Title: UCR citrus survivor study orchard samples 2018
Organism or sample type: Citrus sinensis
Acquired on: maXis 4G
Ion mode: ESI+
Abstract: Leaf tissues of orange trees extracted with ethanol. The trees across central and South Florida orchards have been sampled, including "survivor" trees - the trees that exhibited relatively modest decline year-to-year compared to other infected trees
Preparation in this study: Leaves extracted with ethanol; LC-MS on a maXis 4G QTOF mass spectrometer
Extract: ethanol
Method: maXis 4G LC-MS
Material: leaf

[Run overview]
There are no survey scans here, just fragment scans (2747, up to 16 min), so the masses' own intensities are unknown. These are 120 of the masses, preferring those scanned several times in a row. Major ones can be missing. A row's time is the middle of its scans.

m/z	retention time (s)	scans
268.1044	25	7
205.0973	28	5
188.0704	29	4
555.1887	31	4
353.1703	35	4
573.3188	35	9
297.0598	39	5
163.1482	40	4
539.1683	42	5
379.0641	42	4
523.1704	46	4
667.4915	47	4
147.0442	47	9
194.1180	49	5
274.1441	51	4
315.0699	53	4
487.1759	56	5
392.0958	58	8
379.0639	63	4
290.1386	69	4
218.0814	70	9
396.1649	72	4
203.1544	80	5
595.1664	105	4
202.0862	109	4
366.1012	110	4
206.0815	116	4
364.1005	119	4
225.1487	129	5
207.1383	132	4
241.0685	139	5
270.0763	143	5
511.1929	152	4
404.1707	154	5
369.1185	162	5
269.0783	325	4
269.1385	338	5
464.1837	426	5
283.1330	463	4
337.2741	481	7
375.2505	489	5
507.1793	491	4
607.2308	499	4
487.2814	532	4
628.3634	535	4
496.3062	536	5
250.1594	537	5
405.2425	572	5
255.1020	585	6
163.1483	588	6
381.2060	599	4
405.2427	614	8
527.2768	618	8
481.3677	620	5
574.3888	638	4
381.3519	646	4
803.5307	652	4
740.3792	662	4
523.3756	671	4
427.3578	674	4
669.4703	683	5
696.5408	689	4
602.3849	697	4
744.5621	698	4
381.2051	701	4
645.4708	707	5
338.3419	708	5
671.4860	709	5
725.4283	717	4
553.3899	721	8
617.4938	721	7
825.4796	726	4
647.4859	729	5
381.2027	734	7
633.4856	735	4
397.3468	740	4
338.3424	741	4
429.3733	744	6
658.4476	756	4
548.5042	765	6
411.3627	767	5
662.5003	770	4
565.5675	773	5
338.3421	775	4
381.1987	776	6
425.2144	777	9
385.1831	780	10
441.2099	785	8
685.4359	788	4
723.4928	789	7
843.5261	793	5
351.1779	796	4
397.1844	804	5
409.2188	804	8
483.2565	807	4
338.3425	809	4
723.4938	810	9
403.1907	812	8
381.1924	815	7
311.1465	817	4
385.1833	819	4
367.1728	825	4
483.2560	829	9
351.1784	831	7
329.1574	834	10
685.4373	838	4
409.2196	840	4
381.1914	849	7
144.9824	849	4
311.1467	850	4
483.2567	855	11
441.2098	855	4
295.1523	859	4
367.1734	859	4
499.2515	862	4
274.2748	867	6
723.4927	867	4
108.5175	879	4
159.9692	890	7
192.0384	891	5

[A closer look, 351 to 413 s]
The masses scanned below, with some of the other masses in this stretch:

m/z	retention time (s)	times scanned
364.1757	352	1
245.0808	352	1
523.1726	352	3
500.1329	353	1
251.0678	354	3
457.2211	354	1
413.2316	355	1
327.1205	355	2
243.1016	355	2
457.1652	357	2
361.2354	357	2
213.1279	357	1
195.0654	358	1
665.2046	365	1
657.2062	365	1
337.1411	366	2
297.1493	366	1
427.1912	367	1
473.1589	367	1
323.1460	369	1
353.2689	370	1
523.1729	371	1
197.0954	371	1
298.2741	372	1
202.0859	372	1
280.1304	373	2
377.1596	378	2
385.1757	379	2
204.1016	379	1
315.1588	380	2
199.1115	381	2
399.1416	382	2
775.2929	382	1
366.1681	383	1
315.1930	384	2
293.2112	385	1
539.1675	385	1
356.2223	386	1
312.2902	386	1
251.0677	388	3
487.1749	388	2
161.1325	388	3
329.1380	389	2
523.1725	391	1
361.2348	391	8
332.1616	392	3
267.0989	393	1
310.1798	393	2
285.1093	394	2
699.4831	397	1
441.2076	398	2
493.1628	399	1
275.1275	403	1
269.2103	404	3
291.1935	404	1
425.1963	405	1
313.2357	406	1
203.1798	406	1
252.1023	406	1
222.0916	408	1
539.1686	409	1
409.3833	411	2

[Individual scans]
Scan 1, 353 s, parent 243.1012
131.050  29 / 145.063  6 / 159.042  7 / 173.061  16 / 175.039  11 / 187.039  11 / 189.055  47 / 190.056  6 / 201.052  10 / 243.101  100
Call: The ion is C15H15O3+. A better scan would help confirm this.
Peak assignments: 243.101 C15H15O3+ precursor; 189.055 C11H9O3+; 187.039 C11H7O3+; 175.039 C10H7O3+; 131.050 C9H7O+

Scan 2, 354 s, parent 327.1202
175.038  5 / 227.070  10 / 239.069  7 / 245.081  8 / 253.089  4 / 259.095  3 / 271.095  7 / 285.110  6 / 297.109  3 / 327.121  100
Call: Likely metal adduct ion.

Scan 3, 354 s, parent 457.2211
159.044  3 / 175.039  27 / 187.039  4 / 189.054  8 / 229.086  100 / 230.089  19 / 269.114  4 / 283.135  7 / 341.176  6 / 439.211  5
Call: Ion C26H33O7+, likely [M+H]+ of C26H32O7; structure open.
Peak assignments: 439.211 C26H31O6+; 341.176 C21H25O4+; 229.086 C14H13O3+; 189.054 C11H9O3+; 175.039 C10H7O3+

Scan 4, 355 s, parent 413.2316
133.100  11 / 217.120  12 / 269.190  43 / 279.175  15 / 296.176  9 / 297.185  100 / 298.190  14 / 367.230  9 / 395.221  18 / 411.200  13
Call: Ion C25H33O5+, likely [M+H]+ of C25H32O5; structure open.
Peak assignments: 395.221 C25H31O4+; 297.185 C20H25O2+; 279.175 C20H23O+; 269.190 C19H25O+

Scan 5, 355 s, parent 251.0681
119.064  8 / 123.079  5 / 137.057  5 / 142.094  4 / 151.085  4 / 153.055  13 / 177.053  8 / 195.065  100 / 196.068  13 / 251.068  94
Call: Best ion formula, uncertain: C14H12NaO3+. Possibly formed in the source. Much of the strong signal is not assigned to this ion.

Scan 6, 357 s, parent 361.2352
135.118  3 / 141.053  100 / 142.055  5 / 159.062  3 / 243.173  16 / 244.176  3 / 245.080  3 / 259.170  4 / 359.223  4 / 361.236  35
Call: Best ion formula, uncertain: C20H34NaO4+. A better scan would help confirm this.
Peak assignments: 361.236 C20H34NaO4+ precursor; 259.170 C17H23O2+; 243.173 C17H23O+; 141.053 C5H10NaO3+

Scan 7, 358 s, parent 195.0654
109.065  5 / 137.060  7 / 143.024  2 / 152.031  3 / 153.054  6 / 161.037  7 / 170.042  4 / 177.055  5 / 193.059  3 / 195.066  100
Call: Ion C10H11O4+, likely [M+H]+ of C10H10O4; structure open.

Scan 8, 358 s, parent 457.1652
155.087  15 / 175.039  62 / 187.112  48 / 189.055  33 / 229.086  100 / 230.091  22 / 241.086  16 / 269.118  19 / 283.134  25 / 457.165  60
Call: Best ion formula, uncertain: C28H25O6+.
Peak assignments: 457.165 C28H25O6+ precursor; 283.134 C18H19O3+; 269.118 C17H17O3+; 241.086 C15H13O3+; 229.086 C14H13O3+; 189.055 C11H9O3+; 187.112 C13H15O+; 175.039 C10H7O3+

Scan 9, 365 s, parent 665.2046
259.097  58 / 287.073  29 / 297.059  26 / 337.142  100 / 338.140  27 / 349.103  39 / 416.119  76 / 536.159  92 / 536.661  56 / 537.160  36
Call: Mass differences fit C5H7NO3 to 536.159. Tentative formulas, best first: C26H37N2O18+, score 0.12.

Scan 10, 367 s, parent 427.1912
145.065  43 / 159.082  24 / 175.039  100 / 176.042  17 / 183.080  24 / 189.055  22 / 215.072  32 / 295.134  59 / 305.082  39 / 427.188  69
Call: Unknown.

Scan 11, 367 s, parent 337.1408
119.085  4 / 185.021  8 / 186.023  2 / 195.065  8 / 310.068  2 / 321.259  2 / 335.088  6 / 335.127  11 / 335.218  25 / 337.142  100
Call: Best ion formula, uncertain: C19H22NaO4+.

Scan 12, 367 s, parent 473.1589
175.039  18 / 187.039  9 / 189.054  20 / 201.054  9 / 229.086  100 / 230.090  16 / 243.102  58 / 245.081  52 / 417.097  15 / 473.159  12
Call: Ion C28H25O7+, likely [M+H]+ of C28H24O7; structure open.
Peak assignments: 473.159 C28H25O7+ precursor; 417.097 C24H17O7+; 245.081 C14H13O4+; 243.102 C15H15O3+; 229.086 C14H13O3+; 201.054 C12H9O3+; 189.054 C11H9O3+; 187.039 C11H7O3+; 175.039 C10H7O3+

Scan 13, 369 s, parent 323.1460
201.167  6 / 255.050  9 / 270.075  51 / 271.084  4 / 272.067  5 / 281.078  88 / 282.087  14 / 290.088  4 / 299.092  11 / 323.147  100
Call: Best ion formula, uncertain: C15H24NaO6+. Possibly formed in the source. Much of the strong signal is not assigned to this ion.

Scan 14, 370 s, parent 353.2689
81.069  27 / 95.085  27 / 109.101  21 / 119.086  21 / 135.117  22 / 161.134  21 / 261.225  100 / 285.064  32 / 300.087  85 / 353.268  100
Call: The ion is C21H37O4+.

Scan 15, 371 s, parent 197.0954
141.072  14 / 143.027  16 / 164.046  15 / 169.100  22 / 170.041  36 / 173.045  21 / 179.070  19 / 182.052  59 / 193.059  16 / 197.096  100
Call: Best ion formula, uncertain: C14H13O+. Possibly formed in the source. Much of the strong signal is not assigned to this ion.

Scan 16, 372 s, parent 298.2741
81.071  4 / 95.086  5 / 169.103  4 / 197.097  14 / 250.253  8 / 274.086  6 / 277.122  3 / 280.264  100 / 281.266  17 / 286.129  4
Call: The ion is C18H36NO2+. A better scan would help confirm this.
Peak assignments: 280.264 C18H34NO+; 250.253 C17H32N+; 95.086 C7H11+; 81.071 C6H9+

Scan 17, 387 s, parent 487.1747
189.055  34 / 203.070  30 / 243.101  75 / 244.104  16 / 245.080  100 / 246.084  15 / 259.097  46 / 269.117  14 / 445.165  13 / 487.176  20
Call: Ion C29H27O7+, likely [M+H]+ of C29H26O7; structure open.
Peak assignments: 487.176 C29H27O7+ precursor; 445.165 C27H25O6+; 269.117 C17H17O3+; 259.097 C15H15O4+; 245.080 C14H13O4+; 243.101 C15H15O3+; 203.070 C12H11O3+; 189.055 C11H9O3+

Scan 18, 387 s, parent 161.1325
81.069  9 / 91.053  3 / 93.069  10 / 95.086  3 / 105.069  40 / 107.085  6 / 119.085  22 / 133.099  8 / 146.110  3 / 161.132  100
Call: The ion is C12H17+. A better scan would help confirm this.
Peak assignments: 119.085 C9H11+; 107.085 C8H11+; 105.069 C8H9+; 93.069 C7H9+; 81.069 C6H9+

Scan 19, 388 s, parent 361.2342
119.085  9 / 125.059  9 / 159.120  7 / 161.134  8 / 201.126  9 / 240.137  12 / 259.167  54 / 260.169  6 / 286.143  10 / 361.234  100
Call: Best ion formula, uncertain: C20H34NaO4+.
Peak assignments: 361.234 C20H34NaO4+ precursor; 259.167 C15H24NaO2+; 201.126 C12H18NaO+; 125.059 C7H9O2+; 119.085 C9H11+

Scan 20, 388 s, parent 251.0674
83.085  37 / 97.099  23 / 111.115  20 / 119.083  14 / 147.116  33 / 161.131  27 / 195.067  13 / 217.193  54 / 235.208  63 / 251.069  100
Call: Fragments with one fitting formula: 83.085 C6H11+.

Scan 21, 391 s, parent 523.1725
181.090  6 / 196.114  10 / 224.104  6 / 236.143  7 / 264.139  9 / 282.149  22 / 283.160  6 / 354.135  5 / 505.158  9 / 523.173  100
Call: Tentative formulas, best first: C22H32N2NaO9S+, score 0.72. The first would be C22H32N2O9S as [M+Na]+. Under C22H32N2NaO9S+: assigned product ions: 505.158 C22H30N2NaO8S+, 224.104 C13H15NNaO+, 196.114 C9H19NNaS+.

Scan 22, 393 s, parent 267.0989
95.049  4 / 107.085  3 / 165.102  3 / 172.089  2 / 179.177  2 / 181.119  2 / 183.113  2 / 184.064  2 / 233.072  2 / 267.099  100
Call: The ion is C15H16NaO3+. This ion alone may not settle the call.

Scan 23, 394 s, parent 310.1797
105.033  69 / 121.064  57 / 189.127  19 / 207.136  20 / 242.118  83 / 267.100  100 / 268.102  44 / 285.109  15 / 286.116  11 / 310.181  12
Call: The ion is C20H24NO2+. Likely class: Benzene and substituted derivatives.
Peak assignments: 310.181 C20H24NO2+ precursor; 242.118 C15H16NO2+; 189.127 C13H17O+; 121.064 C8H9O+; 105.033 C7H5O+

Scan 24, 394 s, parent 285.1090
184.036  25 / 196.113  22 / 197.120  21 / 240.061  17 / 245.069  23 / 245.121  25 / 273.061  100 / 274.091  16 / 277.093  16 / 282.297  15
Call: Best ion formula, uncertain: C15H18NaO4+. A better scan would help confirm this. Much of the strong signal is not assigned to this ion.

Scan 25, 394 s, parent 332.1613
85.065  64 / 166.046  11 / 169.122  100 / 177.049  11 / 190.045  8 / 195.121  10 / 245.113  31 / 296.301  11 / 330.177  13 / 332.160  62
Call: Ion C20H23NNaO2+, likely [M+Na]+ of C20H23NO2; structure open. This ion alone may not settle the call.
Peak assignments: 332.160 C20H23NNaO2+ precursor; 169.122 C10H17O2+; 85.065 C5H9O+

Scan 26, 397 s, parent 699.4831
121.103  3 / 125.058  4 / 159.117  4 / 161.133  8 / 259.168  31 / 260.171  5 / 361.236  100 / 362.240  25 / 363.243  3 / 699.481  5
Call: Best ion formula, uncertain: C40H68NaO8+.
Peak assignments: 699.481 C40H68NaO8+ precursor; 161.133 C12H17+; 159.117 C12H15+

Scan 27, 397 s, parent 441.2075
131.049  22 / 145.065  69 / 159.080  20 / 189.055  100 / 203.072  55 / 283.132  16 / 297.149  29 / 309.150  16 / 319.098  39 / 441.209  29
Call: Probably not a sample metabolite as such: calcium adduct ion, CaC17H39NO7S+.

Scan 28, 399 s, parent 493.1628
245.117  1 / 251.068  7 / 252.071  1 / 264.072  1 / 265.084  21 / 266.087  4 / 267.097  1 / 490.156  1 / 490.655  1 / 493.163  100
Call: Ion C29H26NaO6+, likely [M+Na]+ of C29H26O6; structure open.
Peak assignments: 493.163 C29H26NaO6+ precursor; 265.084 C15H14NaO3+; 251.068 C14H12NaO3+

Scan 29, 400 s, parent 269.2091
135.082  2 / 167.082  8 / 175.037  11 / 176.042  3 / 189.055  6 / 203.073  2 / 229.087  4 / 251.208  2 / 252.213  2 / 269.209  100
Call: Best ion formula, uncertain: C14H30NaO3+. This ion alone may not settle the call.

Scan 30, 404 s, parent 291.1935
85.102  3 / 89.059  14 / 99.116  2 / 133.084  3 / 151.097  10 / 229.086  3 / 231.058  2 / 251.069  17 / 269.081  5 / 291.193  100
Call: Fragments with one fitting formula: 89.059 C4H9O2+, 85.102 C6H13+. Commonly read as 89.059 (polyethylene glycol unit), though other structures fit.

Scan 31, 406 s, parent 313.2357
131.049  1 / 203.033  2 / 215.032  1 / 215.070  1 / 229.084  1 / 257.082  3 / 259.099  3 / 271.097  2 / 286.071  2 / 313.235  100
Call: Best ion formula, uncertain: C16H34NaO4+. This ion alone may not settle the call.

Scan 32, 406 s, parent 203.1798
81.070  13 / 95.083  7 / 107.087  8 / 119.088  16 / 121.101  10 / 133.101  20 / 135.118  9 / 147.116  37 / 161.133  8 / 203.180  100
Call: Ion C15H23+, likely [M+H-H2O]+ of C15H24O; structure open. A better scan would help confirm this.
Candidates for C15H24O [M+H-H2O]+, with the chance of each: CC1=C2C=C(C(C)C)CCC2(C)C(O)CC1, p=0.15; CC(C)C1=CC2=C(CCC2(C)O)C(C)CC1, p=0.10; other, p=0.75
Peak assignments: 203.180 C15H23+ precursor; 161.133 C12H17+; 147.116 C11H15+; 133.101 C10H13+; 121.101 C9H13+; 81.070 C6H9+

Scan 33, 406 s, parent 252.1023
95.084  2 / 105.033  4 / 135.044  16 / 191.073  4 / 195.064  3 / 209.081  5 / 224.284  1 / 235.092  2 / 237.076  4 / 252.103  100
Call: Unassigned.

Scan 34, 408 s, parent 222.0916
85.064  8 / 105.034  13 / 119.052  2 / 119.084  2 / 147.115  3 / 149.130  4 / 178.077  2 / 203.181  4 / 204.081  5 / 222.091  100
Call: Ion C15H12NO+, likely [M+H]+ of C15H11NO; structure open.

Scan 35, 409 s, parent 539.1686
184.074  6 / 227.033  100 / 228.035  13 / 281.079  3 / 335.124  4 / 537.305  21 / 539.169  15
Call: The ion is C30H28NaO8+. A better scan would help confirm this.
Peak assignments: 539.169 C30H28NaO8+ precursor; 335.124 C19H20NaO4+; 227.033 C13H7O4+

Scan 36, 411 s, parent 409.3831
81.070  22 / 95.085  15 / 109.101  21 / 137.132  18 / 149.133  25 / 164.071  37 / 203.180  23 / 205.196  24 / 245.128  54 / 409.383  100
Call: Best ion formula, uncertain: C30H49+.
Peak assignments: 409.383 C30H49+ precursor; 205.196 C15H25+; 203.180 C15H23+; 149.133 C11H17+; 137.132 C10H17+; 109.101 C8H13+; 95.085 C7H11+; 81.070 C6H9+

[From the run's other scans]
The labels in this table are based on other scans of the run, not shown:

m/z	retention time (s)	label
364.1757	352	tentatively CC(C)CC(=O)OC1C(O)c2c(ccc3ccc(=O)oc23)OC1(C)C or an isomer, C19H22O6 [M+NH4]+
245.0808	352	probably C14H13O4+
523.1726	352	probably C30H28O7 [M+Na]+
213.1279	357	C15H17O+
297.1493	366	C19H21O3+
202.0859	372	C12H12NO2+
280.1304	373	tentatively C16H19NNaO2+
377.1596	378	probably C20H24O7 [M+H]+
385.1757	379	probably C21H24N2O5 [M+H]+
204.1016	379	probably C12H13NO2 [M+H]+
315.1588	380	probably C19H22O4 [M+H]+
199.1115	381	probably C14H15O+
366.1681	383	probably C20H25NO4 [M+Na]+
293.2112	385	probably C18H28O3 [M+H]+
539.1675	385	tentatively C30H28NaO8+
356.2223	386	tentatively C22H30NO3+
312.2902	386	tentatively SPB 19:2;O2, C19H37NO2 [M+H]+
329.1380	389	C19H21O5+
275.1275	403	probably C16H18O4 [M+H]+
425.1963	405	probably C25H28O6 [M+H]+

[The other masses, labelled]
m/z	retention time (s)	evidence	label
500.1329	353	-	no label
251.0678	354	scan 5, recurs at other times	tentatively C14H12NaO3+ (the spectrum may be mixed) (perhaps background, or a peak's tail)
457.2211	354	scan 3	probably C26H32O7 [M+H]+
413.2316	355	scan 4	probably C25H32O5 [M+H]+
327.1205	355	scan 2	probably a metal adduct ion
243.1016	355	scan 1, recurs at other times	probably C15H15O3+ (perhaps background, or a peak's tail)
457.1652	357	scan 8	tentatively C28H25O6+
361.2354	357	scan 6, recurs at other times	tentatively C20H34NaO4+ (perhaps background, or a peak's tail)
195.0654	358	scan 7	probably C10H10O4 [M+H]+
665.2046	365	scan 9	no label
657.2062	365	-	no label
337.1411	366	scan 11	tentatively C19H22NaO4+
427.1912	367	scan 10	no label
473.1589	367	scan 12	probably C28H24O7 [M+H]+
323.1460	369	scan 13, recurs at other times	tentatively C15H24NaO6+ (the spectrum may be mixed) (perhaps background, or a peak's tail)
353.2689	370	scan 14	probably C21H37O4+
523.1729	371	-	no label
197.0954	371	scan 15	tentatively C14H13O+ (the spectrum may be mixed)
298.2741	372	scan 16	probably C18H36NO2+
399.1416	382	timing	probably [M+Na]+ of the molecule that gives 377.1596 (C20H24O7)
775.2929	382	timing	probably [2M+Na]+ of the molecule that gives 377.1596 (C20H24O7)
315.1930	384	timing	probably [M+Na]+ of the molecule that gives 293.2112 (C18H28O3)
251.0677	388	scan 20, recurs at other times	no label (perhaps background, or a peak's tail)
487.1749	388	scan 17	probably C29H26O7 [M+H]+
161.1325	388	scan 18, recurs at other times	probably C12H17+ (perhaps background, or a peak's tail)
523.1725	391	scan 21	no label
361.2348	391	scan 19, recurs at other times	tentatively C20H34NaO4+ (perhaps background, or a peak's tail)
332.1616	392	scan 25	probably C20H23NO2 [M+Na]+
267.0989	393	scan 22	probably C15H16NaO3+
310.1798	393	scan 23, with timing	probably [M+H]+ of the molecule that gives 332.1616 (C20H23NO2)
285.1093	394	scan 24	tentatively C15H18NaO4+ (the spectrum may be mixed)
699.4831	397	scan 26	tentatively C40H68NaO8+
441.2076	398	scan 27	probably a calcium adduct ion
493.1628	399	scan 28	probably C29H26O6 [M+Na]+
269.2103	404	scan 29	tentatively C14H30NaO3+
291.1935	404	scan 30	no label
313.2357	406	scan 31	tentatively C16H34NaO4+
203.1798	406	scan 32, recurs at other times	probably C15H24O [M+H-H2O]+ (perhaps background, or a peak's tail)
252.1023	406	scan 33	no label
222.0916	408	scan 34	probably C15H11NO [M+H]+
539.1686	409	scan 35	probably C30H28NaO8+
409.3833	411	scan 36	tentatively C30H49+

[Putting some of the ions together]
- At 378 s, 3 masses probably come from one molecule, C20H24O7: 377.1596 [M+H]+, 399.1416 [M+Na]+ and 775.2929 [2M+Na]+.
- At 385 s, 2 masses probably come from one molecule, C18H28O3: 293.2112 [M+H]+ and 315.1930 [M+Na]+.
- At 392 s, 2 masses probably come from one molecule, C20H23NO2: 332.1616 [M+Na]+ and 310.1798 [M+H]+.